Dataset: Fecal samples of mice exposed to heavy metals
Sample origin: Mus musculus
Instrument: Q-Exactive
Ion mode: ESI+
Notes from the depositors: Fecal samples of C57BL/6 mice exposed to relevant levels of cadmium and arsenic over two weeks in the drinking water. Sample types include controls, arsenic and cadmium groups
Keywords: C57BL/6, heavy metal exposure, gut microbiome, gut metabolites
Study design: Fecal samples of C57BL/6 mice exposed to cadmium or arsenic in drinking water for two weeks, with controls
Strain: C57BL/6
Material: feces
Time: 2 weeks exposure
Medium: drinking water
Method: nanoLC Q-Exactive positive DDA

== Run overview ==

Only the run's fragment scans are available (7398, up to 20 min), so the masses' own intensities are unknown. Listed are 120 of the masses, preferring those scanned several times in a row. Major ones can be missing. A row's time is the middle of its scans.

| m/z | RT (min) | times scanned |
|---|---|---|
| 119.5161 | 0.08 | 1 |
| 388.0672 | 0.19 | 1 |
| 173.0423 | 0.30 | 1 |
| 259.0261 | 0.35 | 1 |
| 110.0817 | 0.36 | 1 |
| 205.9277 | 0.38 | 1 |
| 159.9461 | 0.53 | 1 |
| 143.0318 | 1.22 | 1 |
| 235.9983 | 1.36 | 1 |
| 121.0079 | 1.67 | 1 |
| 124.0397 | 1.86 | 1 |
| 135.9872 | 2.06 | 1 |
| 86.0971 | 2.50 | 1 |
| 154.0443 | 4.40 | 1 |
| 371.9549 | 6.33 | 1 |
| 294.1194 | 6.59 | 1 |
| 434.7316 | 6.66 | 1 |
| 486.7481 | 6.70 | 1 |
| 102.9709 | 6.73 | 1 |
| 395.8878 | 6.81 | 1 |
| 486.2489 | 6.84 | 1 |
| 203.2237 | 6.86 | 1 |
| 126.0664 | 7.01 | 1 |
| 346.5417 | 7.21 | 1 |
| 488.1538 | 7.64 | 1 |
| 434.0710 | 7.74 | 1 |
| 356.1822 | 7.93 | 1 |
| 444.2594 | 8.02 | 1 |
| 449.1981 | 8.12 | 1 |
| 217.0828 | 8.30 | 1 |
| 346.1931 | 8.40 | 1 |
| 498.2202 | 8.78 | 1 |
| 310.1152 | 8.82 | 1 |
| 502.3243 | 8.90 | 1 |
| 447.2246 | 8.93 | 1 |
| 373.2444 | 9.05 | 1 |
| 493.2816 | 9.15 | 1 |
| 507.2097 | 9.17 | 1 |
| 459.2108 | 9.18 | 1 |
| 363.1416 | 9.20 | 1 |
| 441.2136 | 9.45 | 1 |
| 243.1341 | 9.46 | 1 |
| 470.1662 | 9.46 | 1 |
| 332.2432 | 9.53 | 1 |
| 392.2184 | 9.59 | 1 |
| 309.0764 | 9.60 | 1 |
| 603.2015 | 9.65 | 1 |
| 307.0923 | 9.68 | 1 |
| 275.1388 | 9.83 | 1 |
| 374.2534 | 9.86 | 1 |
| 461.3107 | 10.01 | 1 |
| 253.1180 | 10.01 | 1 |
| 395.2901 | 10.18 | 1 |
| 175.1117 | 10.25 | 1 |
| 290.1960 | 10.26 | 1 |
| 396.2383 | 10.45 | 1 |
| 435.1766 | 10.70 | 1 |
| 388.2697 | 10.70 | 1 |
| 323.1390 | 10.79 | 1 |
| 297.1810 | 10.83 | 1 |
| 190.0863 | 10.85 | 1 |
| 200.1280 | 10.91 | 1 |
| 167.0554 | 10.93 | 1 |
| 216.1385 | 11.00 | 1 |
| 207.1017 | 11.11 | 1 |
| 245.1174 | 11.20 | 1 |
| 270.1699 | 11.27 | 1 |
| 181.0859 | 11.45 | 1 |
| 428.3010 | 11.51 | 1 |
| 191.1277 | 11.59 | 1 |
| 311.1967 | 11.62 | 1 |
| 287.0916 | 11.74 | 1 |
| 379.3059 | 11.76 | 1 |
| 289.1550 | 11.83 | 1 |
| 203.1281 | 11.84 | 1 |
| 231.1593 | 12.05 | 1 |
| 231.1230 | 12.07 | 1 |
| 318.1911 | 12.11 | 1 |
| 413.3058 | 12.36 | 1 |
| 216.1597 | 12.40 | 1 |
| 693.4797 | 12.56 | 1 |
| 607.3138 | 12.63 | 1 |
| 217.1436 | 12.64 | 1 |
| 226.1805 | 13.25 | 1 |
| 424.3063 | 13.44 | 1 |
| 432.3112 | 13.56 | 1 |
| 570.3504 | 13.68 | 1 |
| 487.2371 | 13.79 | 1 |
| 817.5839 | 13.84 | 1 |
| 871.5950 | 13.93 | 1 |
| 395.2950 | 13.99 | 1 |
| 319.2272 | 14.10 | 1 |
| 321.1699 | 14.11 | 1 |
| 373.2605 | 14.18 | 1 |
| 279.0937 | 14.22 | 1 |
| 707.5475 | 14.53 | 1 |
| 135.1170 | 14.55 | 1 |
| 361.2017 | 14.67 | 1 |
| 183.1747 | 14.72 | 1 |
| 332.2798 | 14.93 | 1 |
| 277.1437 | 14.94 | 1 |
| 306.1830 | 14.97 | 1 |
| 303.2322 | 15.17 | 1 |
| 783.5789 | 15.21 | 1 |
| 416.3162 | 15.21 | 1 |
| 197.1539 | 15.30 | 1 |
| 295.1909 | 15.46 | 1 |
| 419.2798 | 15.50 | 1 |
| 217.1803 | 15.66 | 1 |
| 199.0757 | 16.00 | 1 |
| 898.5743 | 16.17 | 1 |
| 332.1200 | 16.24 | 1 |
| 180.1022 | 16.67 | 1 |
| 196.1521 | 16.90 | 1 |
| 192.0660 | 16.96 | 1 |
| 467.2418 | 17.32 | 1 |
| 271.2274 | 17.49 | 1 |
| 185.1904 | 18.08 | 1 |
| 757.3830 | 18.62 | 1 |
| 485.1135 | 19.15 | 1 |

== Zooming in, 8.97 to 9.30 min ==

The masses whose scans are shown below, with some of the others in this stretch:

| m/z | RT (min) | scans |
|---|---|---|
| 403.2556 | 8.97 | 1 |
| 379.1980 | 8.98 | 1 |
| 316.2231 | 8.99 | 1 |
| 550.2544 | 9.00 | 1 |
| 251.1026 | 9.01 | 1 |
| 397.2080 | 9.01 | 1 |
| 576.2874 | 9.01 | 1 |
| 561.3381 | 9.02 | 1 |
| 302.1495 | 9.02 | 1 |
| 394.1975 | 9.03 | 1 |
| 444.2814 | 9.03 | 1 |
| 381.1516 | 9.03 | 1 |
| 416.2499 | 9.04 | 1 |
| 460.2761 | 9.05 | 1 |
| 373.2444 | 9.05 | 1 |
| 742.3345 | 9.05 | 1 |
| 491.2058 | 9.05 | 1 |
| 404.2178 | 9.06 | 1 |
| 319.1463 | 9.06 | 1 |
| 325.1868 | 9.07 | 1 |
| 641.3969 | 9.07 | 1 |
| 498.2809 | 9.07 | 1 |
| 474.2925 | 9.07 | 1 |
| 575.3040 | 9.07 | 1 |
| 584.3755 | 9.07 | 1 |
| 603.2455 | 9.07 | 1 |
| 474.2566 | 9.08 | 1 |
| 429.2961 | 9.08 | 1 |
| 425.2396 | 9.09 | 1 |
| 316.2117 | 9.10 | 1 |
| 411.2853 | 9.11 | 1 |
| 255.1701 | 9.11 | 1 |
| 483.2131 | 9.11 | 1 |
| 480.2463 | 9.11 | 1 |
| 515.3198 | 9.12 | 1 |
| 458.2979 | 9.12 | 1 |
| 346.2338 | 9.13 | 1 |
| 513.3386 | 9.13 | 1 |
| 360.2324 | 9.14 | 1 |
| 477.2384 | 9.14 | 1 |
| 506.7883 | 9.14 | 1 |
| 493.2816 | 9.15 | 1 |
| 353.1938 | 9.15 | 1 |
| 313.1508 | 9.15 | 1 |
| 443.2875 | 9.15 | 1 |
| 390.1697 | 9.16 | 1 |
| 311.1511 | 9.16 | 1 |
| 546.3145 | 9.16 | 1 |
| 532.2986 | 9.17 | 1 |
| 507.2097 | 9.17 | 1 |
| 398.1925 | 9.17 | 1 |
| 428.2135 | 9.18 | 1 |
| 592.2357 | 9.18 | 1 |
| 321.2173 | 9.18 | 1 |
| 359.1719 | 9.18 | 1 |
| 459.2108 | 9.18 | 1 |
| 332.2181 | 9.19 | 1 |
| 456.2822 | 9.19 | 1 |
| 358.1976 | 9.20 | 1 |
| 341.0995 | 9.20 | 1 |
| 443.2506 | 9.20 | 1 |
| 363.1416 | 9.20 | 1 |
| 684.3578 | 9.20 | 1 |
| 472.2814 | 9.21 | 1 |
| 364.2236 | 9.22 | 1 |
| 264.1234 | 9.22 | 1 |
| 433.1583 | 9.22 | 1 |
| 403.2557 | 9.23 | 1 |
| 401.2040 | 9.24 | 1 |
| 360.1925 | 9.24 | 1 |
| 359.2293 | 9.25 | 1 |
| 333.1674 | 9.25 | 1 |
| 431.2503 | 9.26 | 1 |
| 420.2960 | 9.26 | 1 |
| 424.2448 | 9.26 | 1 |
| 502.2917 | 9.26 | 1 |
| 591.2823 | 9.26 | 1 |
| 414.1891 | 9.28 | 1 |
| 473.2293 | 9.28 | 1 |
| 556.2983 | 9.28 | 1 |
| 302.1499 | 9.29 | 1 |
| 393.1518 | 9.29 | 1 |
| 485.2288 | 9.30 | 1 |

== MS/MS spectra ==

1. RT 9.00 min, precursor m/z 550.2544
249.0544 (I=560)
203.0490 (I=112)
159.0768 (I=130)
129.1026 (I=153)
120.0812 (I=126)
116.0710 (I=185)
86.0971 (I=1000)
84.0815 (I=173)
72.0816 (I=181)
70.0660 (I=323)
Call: Fragments with one fitting formula: 159.0768 C6H11N2O3+, 120.0812 C8H10N+, 116.0710 C5H10NO2+, 86.0971 C5H12N+, 84.0815 C5H10N+, 72.0816 C4H10N+, 70.0660 C4H8N+.

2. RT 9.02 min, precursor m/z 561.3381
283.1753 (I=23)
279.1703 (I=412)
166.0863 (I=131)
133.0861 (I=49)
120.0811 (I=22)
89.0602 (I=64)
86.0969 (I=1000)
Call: Fragments with one fitting formula: 89.0602 C4H9O2+, 86.0969 C5H12N+. Formula candidates: C27H49N2O10+ 0.32.

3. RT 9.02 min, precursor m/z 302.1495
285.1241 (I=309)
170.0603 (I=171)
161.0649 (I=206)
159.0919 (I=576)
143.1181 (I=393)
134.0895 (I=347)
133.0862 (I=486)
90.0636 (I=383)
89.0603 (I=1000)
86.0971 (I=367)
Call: Tentatively trp-pro, NC(Cc1c[nH]c2ccccc12)C(=O)N1CCCC1C(=O)O or a related isomer (C16H19N3O3, [M+H]+). Confidence 0.68. Class: Carboxylic acids and derivatives. This scan alone may not settle the call.
Peaks: m/z 86.0971 C5H12N+; m/z 143.1181 C7H15N2O+; m/z 159.0919 C10H11N2+; m/z 170.0603 C11H8NO+; m/z 285.1241 C16H17N2O3+ (loss of NH3)

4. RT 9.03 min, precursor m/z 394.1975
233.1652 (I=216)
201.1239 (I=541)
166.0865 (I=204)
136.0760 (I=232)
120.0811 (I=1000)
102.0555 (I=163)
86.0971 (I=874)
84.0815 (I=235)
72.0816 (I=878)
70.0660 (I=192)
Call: Tentatively Val-Glu-Phe, CC(C)C(N)C(=O)NC(CCC(=O)O)C(=O)NC(Cc1ccccc1)C(=O)O or a related isomer (C19H27N3O6, [M+H]+). Confidence 0.68.
Peaks: m/z 70.0660 C4H8N+; m/z 72.0816 C4H10N+; m/z 84.0815 C5H10N+; m/z 86.0971 C5H12N+; m/z 102.0555 C4H8NO2+; m/z 120.0811 C8H10N+; m/z 136.0760 C8H10NO+; m/z 166.0865 C9H12NO2+; m/z 201.1239 C9H17N2O3+; m/z 233.1652 C14H21N2O+

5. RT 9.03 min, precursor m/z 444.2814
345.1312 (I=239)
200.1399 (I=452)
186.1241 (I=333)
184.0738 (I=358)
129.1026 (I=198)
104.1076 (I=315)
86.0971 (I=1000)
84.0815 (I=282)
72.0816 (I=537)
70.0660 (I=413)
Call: Fragments with one fitting formula: 104.1076 C5H14NO+, 86.0971 C5H12N+, 84.0815 C5H10N+, 72.0816 C4H10N+, 70.0660 C4H8N+.

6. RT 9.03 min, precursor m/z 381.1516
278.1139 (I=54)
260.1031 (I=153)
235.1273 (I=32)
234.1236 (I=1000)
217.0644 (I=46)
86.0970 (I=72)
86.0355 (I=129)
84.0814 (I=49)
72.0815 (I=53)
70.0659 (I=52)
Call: Fragments with one fitting formula: 86.0970 C5H12N+, 72.0815 C4H10N+, 70.0659 C4H8N+.

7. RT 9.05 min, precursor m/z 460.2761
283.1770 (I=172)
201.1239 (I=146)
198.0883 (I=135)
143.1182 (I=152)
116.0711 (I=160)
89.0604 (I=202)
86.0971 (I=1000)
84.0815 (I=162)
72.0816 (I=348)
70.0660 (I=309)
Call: Ion C20H38N5O7+, likely [M+H]+ of C20H37N5O7; structure open. This scan alone may not settle the call. Confidence 0.83.
Peaks: m/z 70.0660 C4H8N+; m/z 72.0816 C4H10N+; m/z 84.0815 C5H10N+; m/z 86.0971 C5H12N+; m/z 89.0604 C4H9O2+; m/z 116.0711 C5H10NO2+; m/z 143.1182 C7H15N2O+; m/z 198.0883 C8H12N3O3+; m/z 201.1239 C9H17N2O3+

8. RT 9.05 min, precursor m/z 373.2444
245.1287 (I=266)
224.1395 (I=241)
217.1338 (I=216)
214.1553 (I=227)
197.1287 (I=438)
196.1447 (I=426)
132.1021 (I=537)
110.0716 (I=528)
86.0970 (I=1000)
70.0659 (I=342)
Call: Best ion formula, uncertain: C17H33N4O5+. Confidence 0.57.
Peaks: m/z 70.0659 C4H8N+; m/z 86.0970 C5H12N+; m/z 110.0716 C5H8N3+; m/z 132.1021 C6H14NO2+; m/z 196.1447 C10H18N3O+; m/z 197.1287 C10H17N2O2+; m/z 214.1553 C10H20N3O2+; m/z 224.1395 C11H18N3O2+; m/z 245.1287 C14H17N2O2+
Ranked candidates for C17H32N4O5 [M+H]+: Gln-Ile-Ile, CCC(C)C(NC(=O)C(NC(=O)C(N)CCC(N)=O)C(C)CC)C(=O)O, p=0.07; Leu-Gln-Leu, CC(C)CC(N)C(=O)NC(CCC(N)=O)C(=O)NC(CC(C)C)C(=O)O, p=0.05; Gln-Ile-Leu, CCC(C)C(NC(=O)C(N)CCC(N)=O)C(=O)NC(CC(C)C)C(=O)O, p=0.05; none of these, p=0.83

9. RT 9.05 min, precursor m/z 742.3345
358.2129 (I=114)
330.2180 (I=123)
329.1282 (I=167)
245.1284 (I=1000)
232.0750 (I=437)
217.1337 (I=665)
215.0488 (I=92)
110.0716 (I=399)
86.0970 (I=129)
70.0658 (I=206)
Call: Fragments with one fitting formula: 110.0716 C5H8N3+, 86.0970 C5H12N+, 70.0658 C4H8N+.

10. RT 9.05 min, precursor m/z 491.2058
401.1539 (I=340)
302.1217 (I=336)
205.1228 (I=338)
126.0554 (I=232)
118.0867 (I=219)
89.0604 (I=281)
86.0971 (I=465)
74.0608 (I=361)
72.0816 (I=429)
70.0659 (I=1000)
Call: Fragments with one fitting formula: 118.0867 C5H12NO2+, 89.0604 C4H9O2+, 86.0971 C5H12N+, 74.0608 C3H8NO+, 72.0816 C4H10N+, 70.0659 C4H8N+.

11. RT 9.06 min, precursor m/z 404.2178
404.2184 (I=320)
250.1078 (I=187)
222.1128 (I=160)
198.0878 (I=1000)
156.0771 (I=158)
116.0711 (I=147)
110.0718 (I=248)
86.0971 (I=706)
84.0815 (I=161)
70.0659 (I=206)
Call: Best ion formula, uncertain: C21H30N3O5+. This ion alone may not settle the call. Confidence 0.62.
Peaks: m/z 70.0659 C4H8N+; m/z 84.0815 C5H10N+; m/z 86.0971 C5H12N+; m/z 110.0718 C5H8N3+; m/z 116.0711 C5H10NO2+; m/z 156.0771 C6H10N3O2+; m/z 198.0878 C8H12N3O3+; m/z 222.1128 C12H16NO3+; m/z 250.1078 C13H16NO4+; m/z 404.2184 C21H30N3O5+ (precursor)

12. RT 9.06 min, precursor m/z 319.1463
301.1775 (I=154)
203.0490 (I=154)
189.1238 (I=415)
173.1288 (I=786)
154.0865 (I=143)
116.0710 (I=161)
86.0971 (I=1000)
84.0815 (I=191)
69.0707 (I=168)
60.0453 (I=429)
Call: Fragments with one fitting formula: 116.0710 C5H10NO2+, 86.0971 C5H12N+, 84.0815 C5H10N+, 69.0707 C5H9+, 60.0453 C2H6NO+.

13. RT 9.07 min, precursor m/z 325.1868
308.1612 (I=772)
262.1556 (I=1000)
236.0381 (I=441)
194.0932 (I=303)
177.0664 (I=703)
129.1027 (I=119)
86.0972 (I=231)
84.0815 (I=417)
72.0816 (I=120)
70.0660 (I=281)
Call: Best ion formula, uncertain: C15H25N4O4+. This scan alone may not settle the call. Confidence 0.84.
Peaks: m/z 70.0660 C4H8N+; m/z 72.0816 C4H10N+; m/z 84.0815 C5H10N+; m/z 86.0972 C5H12N+; m/z 129.1027 C6H13N2O+; m/z 177.0664 C9H9N2O2+; m/z 194.0932 C9H12N3O2+; m/z 262.1556 C14H20N3O2+ (loss of CH5NO2); m/z 308.1612 C15H22N3O4+ (loss of NH3)

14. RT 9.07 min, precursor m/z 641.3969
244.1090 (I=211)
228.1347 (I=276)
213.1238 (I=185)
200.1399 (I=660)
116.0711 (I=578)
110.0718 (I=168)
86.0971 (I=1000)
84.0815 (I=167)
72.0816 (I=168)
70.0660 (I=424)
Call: Fragments with one fitting formula: 116.0711 C5H10NO2+, 110.0718 C5H8N3+, 86.0971 C5H12N+, 84.0815 C5H10N+, 72.0816 C4H10N+, 70.0660 C4H8N+.

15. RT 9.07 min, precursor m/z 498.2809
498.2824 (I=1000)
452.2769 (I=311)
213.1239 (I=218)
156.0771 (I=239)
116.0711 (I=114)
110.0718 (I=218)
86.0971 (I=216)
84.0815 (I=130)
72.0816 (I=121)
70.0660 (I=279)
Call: Precursor loses CH2O2 to 452.2769. Formula candidates: C24H40N3O8+ 0.67. If right, neutral C24H39N3O8, [M+H]+. Under C24H40N3O8+: assigned product ions: 452.2769 C23H38N3O6+, 213.1239 C10H17N2O3+, 156.0771 C6H10N3O2+, 116.0711 C5H10NO2+, 110.0718 C5H8N3+, 86.0971 C5H12N+, 84.0815 C5H10N+, 72.0816 C4H10N+, 70.0660 C4H8N+.

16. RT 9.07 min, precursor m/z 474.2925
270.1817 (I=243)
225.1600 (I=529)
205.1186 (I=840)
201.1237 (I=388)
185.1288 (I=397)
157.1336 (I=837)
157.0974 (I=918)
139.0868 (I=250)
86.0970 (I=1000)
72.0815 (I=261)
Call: Ion C21H40N5O7+, likely [M+H]+ of C21H39N5O7; structure open. Confidence 0.83.
Peaks: m/z 72.0815 C4H10N+; m/z 86.0970 C5H12N+; m/z 139.0868 C7H11N2O+; m/z 157.0974 C7H13N2O2+; m/z 157.1336 C8H17N2O+; m/z 185.1288 C9H17N2O2+; m/z 201.1237 C9H17N2O3+; m/z 205.1186 C8H17N2O4+; m/z 225.1600 C12H21N2O2+; m/z 270.1817 C13H24N3O3+

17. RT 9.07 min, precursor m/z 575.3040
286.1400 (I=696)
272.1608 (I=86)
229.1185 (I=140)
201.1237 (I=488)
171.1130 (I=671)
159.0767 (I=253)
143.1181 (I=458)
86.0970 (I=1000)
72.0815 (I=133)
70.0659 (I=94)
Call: Ion C24H43N6O10+, likely [M+H]+ of C24H42N6O10; structure open. Confidence 0.75.
Peaks: m/z 70.0659 C4H8N+; m/z 72.0815 C4H10N+; m/z 86.0970 C5H12N+; m/z 143.1181 C7H15N2O+; m/z 159.0767 C6H11N2O3+; m/z 171.1130 C8H15N2O2+; m/z 201.1237 C9H17N2O3+; m/z 229.1185 C10H17N2O4+; m/z 272.1608 C12H22N3O4+; m/z 286.1400 C12H20N3O5+

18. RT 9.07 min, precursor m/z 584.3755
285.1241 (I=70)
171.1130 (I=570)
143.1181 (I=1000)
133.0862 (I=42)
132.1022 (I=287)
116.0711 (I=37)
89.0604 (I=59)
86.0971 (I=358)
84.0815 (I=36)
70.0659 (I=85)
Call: Fragments with one fitting formula: 89.0604 C4H9O2+, 86.0971 C5H12N+, 70.0659 C4H8N+.

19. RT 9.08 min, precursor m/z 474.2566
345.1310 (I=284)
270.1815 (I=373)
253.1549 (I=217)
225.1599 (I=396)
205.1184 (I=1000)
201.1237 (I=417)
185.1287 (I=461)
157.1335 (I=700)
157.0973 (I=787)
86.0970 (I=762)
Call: Ion C20H36N5O8+, likely [M+H]+ of C20H35N5O8; structure open. Confidence 0.77.
Peaks: m/z 86.0970 C5H12N+; m/z 157.0973 C7H13N2O2+; m/z 157.1335 C8H17N2O+; m/z 185.1287 C9H17N2O2+; m/z 201.1237 C9H17N2O3+; m/z 205.1184 C8H17N2O4+; m/z 225.1599 C12H21N2O2+; m/z 253.1549 C13H21N2O3+; m/z 270.1815 C13H24N3O3+; m/z 345.1310 C14H21N2O8+

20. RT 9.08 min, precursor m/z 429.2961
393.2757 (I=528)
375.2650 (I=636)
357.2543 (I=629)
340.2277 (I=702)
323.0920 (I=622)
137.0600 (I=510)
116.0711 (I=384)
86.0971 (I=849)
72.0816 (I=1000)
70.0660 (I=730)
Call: Ion C22H41N2O6+, likely [M+H]+ of C22H40N2O6; structure open. Confidence 0.90.
Peaks: m/z 70.0660 C4H8N+; m/z 72.0816 C4H10N+; m/z 86.0971 C5H12N+; m/z 116.0711 C5H10NO2+; m/z 137.0600 C8H9O2+; m/z 340.2277 C22H30NO2+; m/z 357.2543 C22H33N2O2+; m/z 375.2650 C22H35N2O3+ (loss of 3 H2O); m/z 393.2757 C22H37N2O4+ (loss of 2 H2O)

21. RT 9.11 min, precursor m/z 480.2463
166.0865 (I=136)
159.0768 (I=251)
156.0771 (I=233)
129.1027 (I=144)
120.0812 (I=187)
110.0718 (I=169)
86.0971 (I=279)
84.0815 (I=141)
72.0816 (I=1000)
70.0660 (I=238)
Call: Ion formula C22H34N5O7+; adduct and structure open. This scan alone may not settle the call. Confidence 0.93.
Peaks: m/z 70.0660 C4H8N+; m/z 72.0816 C4H10N+; m/z 84.0815 C5H10N+; m/z 86.0971 C5H12N+; m/z 110.0718 C5H8N3+; m/z 120.0812 C8H10N+; m/z 129.1027 C6H13N2O+; m/z 156.0771 C6H10N3O2+; m/z 159.0768 C6H11N2O3+; m/z 166.0865 C9H12NO2+

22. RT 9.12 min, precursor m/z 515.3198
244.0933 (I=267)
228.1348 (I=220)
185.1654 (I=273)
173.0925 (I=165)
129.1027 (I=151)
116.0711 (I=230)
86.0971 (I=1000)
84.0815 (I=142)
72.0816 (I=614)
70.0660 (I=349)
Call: Ion C23H43N6O7+, likely [M+H]+ of C23H42N6O7; structure open. This scan alone may not settle the call. Confidence 0.90.
Peaks: m/z 70.0660 C4H8N+; m/z 72.0816 C4H10N+; m/z 84.0815 C5H10N+; m/z 86.0971 C5H12N+; m/z 116.0711 C5H10NO2+; m/z 129.1027 C6H13N2O+; m/z 173.0925 C7H13N2O3+; m/z 185.1654 C10H21N2O+; m/z 228.1348 C10H18N3O3+; m/z 244.0933 C9H14N3O5+

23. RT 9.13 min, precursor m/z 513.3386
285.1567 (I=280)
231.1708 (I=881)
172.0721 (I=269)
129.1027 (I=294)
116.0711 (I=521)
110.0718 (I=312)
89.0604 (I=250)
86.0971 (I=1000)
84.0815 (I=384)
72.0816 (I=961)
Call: Fragments with one fitting formula: 172.0721 C6H10N3O3+, 116.0711 C5H10NO2+, 110.0718 C5H8N3+, 89.0604 C4H9O2+, 86.0971 C5H12N+, 84.0815 C5H10N+, 72.0816 C4H10N+.

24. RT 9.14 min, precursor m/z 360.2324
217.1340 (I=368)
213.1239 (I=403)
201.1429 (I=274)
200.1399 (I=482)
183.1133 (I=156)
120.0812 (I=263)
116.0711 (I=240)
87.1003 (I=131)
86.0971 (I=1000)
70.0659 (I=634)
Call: Fragments with one fitting formula: 120.0812 C8H10N+, 116.0711 C5H10NO2+, 86.0971 C5H12N+, 70.0659 C4H8N+. Formula candidates: C17H34N3O3S+ 0.11.

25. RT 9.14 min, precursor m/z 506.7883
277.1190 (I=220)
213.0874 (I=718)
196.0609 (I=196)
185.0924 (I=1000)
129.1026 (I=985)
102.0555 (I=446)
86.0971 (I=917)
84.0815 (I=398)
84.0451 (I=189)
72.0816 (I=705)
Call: Fragments with one fitting formula: 102.0555 C4H8NO2+, 86.0971 C5H12N+, 84.0815 C5H10N+, 84.0451 C4H6NO+, 72.0816 C4H10N+.

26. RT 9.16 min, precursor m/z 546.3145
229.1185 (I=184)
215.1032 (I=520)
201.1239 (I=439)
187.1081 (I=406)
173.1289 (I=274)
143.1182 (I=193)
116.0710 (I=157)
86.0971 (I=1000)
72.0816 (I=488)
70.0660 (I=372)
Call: Fragments with one fitting formula: 116.0710 C5H10NO2+, 86.0971 C5H12N+, 72.0816 C4H10N+, 70.0660 C4H8N+.

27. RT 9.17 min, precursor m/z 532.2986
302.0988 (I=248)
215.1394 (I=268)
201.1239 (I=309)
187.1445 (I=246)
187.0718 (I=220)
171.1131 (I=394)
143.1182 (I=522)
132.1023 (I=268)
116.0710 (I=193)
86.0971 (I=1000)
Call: Ion C23H42N5O9+, likely [M+H]+ of C23H41N5O9; structure open. Confidence 0.75.
Peaks: m/z 86.0971 C5H12N+; m/z 116.0710 C5H10NO2+; m/z 132.1023 C6H14NO2+; m/z 143.1182 C7H15N2O+; m/z 171.1131 C8H15N2O2+; m/z 187.0718 C7H11N2O4+; m/z 187.1445 C9H19N2O2+; m/z 201.1239 C9H17N2O3+; m/z 215.1394 C10H19N2O3+; m/z 302.0988 C11H16N3O7+

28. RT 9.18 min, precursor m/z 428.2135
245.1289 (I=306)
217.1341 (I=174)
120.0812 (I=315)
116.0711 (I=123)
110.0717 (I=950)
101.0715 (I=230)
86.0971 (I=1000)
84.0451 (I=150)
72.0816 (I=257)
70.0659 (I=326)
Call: Ion formula C17H34NO11+; adduct and structure open. This ion alone may not settle the call. Confidence 0.93.

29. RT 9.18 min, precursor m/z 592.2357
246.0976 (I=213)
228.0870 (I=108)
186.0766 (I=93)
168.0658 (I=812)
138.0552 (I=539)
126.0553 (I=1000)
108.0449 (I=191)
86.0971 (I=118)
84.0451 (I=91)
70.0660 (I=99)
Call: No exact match. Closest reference: (NAG)(anNAM)-A, CC(=O)NC1C(OC2C3COC(O3)C(NC(C)=O)C2OC(C)C(=O)NC(C)C(=O)O)OC(CO)C(O)C1O ([M+H]+ 550.2243), shifted by +42.0106 (+C2H2O). Likely C24H37N3O14, observed as [M+H]+. The link is tentative.
Peaks: m/z 70.0660 C4H8N+; m/z 84.0451 C4H6NO+; m/z 86.0971 C5H12N+; m/z 126.0553 C6H8NO2+; m/z 138.0552 C7H8NO2+; m/z 168.0658 C8H10NO3+; m/z 186.0766 C8H12NO4+; m/z 228.0870 C10H14NO5+; m/z 246.0976 C10H16NO6+

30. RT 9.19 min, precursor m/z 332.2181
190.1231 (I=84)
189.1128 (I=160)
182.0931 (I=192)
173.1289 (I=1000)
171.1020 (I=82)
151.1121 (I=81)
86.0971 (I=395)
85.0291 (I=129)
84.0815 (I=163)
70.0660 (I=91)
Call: Ion C15H30N3O5+, likely [M+H]+ of C15H29N3O5; structure open. Confidence 0.83.
Peaks: m/z 70.0660 C4H8N+; m/z 84.0815 C5H10N+; m/z 85.0291 C4H5O2+; m/z 86.0971 C5H12N+; m/z 151.1121 C10H15O+; m/z 171.1020 C9H15O3+; m/z 173.1289 C8H17N2O2+; m/z 182.0931 C8H12N3O2+; m/z 189.1128 C9H17O4+; m/z 190.1231 C12H16NO+

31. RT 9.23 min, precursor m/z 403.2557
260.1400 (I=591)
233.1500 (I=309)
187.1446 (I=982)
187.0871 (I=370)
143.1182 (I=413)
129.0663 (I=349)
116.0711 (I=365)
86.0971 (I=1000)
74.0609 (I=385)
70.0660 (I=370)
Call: Ion C18H35N4O6+, likely [M+H]+ of C18H34N4O6; structure open. Confidence 0.95.
Peaks: m/z 70.0660 C4H8N+; m/z 74.0609 C3H8NO+; m/z 86.0971 C5H12N+; m/z 116.0711 C5H10NO2+; m/z 129.0663 C5H9N2O2+; m/z 143.1182 C7H15N2O+; m/z 187.0871 C11H11N2O+; m/z 187.1446 C9H19N2O2+; m/z 233.1500 C10H21N2O4+

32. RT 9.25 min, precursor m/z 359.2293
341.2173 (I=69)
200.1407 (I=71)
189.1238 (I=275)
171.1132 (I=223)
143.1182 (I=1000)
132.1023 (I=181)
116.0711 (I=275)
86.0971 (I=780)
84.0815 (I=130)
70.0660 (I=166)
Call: Ion C16H31N4O5+, likely [M+H]+ of C16H30N4O5; structure open. Confidence 0.95.
Peaks: m/z 70.0660 C4H8N+; m/z 84.0815 C5H10N+; m/z 86.0971 C5H12N+; m/z 116.0711 C5H10NO2+; m/z 132.1023 C6H14NO2+; m/z 143.1182 C7H15N2O+; m/z 171.1132 C8H15N2O2+; m/z 189.1238 C8H17N2O3+; m/z 200.1407 C9H18N3O2+

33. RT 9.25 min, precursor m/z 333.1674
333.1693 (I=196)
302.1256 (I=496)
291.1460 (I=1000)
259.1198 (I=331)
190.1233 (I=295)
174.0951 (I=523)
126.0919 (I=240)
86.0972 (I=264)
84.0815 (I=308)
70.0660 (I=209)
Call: Precursor loses CH5N to 302.1256. Fragments with one fitting formula: 126.0919 C7H12NO+, 86.0972 C5H12N+, 84.0815 C5H10N+, 70.0660 C4H8N+.

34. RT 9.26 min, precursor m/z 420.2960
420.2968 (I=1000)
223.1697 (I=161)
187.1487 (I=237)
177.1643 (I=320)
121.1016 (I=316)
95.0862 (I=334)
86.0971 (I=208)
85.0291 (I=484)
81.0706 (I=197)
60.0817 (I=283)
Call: Formula candidates: C21H42NO7+ 0.83. Under C21H42NO7+: fragments: 223.1697 C14H23O2+, 187.1487 C14H19+, 177.1643 C13H21+, 121.1016 C9H13+, 95.0862 C7H11+, 85.0291 C4H5O2+, 81.0706 C6H9+.

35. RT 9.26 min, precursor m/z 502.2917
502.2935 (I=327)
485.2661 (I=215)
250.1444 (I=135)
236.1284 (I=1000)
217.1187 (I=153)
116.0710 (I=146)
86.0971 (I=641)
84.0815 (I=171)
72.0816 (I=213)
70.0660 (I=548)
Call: Ion C27H40N3O6+, likely [M+H]+ of C27H39N3O6; structure open. Confidence 0.92.
Peaks: m/z 70.0660 C4H8N+; m/z 72.0816 C4H10N+; m/z 84.0815 C5H10N+; m/z 86.0971 C5H12N+; m/z 116.0710 C5H10NO2+; m/z 217.1187 C9H17N2O4+; m/z 236.1284 C13H18NO3+; m/z 250.1444 C14H20NO3+; m/z 485.2661 C27H37N2O6+ (loss of NH3); m/z 502.2935 C27H40N3O6+ (precursor)
Ranked candidates for C27H39N3O6 [M+H]+: COc1cc(CCC(=O)NCCCCNCCCNC(=O)CCc2ccc(O)c(OC)c2)ccc1O (in silico), p=0.07; COc1cc(CCC(=O)NCCCN(CCCCN)C(=O)CCc2ccc(O)c(OC)c2)ccc1O (in silico), p=0.03; none of these, p=0.90

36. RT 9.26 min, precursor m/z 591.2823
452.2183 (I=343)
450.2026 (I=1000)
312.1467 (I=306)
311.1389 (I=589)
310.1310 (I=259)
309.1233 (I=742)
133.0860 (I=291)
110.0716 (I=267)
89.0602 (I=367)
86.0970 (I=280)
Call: Fragments with one fitting formula: 110.0716 C5H8N3+, 89.0602 C4H9O2+, 86.0970 C5H12N+. Formula candidates: C32H39N4O7+ 0.14.

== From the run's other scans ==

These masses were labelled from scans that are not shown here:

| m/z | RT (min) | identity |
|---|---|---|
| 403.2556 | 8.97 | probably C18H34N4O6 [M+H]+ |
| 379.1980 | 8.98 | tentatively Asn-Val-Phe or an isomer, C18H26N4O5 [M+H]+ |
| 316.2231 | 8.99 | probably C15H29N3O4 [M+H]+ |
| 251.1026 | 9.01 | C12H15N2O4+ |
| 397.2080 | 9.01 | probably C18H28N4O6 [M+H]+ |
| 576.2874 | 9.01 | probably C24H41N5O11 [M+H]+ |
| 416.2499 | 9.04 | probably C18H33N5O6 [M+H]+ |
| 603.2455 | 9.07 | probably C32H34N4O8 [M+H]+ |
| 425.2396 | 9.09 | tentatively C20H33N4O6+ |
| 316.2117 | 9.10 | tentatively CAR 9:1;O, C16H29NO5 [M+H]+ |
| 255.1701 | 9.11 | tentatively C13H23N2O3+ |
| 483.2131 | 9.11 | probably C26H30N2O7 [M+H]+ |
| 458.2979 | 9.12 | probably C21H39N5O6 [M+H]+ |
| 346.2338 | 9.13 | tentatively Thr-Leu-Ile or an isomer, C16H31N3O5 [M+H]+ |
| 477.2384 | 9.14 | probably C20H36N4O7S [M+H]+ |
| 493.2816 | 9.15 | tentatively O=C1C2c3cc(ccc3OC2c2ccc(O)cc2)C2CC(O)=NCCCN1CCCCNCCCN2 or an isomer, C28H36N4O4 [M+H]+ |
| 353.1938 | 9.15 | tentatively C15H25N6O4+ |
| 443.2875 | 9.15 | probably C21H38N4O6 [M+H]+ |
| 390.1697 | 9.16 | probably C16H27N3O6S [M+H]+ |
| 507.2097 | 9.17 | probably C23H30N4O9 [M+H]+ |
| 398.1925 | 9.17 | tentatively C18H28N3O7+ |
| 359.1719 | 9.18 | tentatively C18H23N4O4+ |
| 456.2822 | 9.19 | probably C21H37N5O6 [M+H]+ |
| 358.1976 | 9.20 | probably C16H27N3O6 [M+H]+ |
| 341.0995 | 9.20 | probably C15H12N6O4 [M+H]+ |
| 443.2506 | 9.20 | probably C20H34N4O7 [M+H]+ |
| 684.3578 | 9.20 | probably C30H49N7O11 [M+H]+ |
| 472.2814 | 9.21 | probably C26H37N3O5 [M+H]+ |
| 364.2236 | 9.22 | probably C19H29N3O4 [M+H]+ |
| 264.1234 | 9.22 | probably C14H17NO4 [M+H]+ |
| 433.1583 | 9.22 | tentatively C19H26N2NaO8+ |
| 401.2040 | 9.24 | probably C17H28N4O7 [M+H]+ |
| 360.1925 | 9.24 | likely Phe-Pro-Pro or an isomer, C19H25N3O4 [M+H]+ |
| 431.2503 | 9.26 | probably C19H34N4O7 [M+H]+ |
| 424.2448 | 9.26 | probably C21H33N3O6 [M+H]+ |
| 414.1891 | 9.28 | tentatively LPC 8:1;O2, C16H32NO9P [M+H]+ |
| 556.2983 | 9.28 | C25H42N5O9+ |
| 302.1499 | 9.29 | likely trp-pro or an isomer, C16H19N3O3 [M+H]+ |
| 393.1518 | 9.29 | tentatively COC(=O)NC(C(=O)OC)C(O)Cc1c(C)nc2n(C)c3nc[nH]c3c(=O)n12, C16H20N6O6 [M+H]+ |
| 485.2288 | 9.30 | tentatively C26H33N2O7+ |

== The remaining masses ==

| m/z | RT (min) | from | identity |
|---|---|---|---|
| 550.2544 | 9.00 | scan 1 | unknown |
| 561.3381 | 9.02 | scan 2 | unknown |
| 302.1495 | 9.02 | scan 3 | tentatively trp-pro or an isomer, C16H19N3O3 [M+H]+ |
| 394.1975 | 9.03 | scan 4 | tentatively Val-Glu-Phe or an isomer, C19H27N3O6 [M+H]+ |
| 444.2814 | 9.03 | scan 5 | unknown |
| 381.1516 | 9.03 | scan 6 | unknown |
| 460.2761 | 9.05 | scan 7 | probably C20H37N5O7 [M+H]+ |
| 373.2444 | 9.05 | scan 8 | tentatively C17H33N4O5+ |
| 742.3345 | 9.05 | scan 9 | unknown |
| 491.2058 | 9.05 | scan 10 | unknown |
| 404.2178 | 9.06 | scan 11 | tentatively C21H30N3O5+ |
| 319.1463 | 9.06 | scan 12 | unknown |
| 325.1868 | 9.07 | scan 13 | tentatively C15H25N4O4+ |
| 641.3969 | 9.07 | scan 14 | unknown |
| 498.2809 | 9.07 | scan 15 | unknown |
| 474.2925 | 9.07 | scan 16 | probably C21H39N5O7 [M+H]+ |
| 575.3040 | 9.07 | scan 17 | probably C24H42N6O10 [M+H]+ |
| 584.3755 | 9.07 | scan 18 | unknown |
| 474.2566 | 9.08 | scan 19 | probably C20H35N5O8 [M+H]+ |
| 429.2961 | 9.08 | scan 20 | probably C22H40N2O6 [M+H]+ |
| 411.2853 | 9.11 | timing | probably [M+H-H2O]+ of the molecule that gives 429.2961 (C22H40N2O6) |
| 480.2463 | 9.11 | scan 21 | probably C22H34N5O7+ |
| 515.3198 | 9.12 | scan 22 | probably C23H42N6O7 [M+H]+ |
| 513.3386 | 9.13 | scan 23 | unknown |
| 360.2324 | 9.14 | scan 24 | unknown |
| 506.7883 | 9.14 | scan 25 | unknown |
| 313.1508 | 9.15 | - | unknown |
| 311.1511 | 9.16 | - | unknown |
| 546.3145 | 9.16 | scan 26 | unknown |
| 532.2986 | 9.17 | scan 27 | probably C23H41N5O9 [M+H]+ |
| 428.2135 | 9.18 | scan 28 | probably C17H34NO11+ |
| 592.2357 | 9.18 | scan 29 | probably C24H37N3O14 [M+H]+ |
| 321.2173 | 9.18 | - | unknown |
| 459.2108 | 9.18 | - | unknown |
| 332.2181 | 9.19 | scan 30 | probably C15H29N3O5 [M+H]+ |
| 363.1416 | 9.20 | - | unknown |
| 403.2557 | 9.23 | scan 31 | probably C18H34N4O6 [M+H]+ |
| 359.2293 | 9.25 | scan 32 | probably C16H30N4O5 [M+H]+ |
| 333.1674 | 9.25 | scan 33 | unknown |
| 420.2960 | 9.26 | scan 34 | unknown |
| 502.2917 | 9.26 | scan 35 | probably C27H39N3O6 [M+H]+ |
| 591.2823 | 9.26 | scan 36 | unknown |
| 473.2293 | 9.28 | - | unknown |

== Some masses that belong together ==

- At 9.08 min, 2 masses probably come from one molecule, C22H40N2O6: 429.2961 [M+H]+ and 411.2853 [M+H-H2O]+.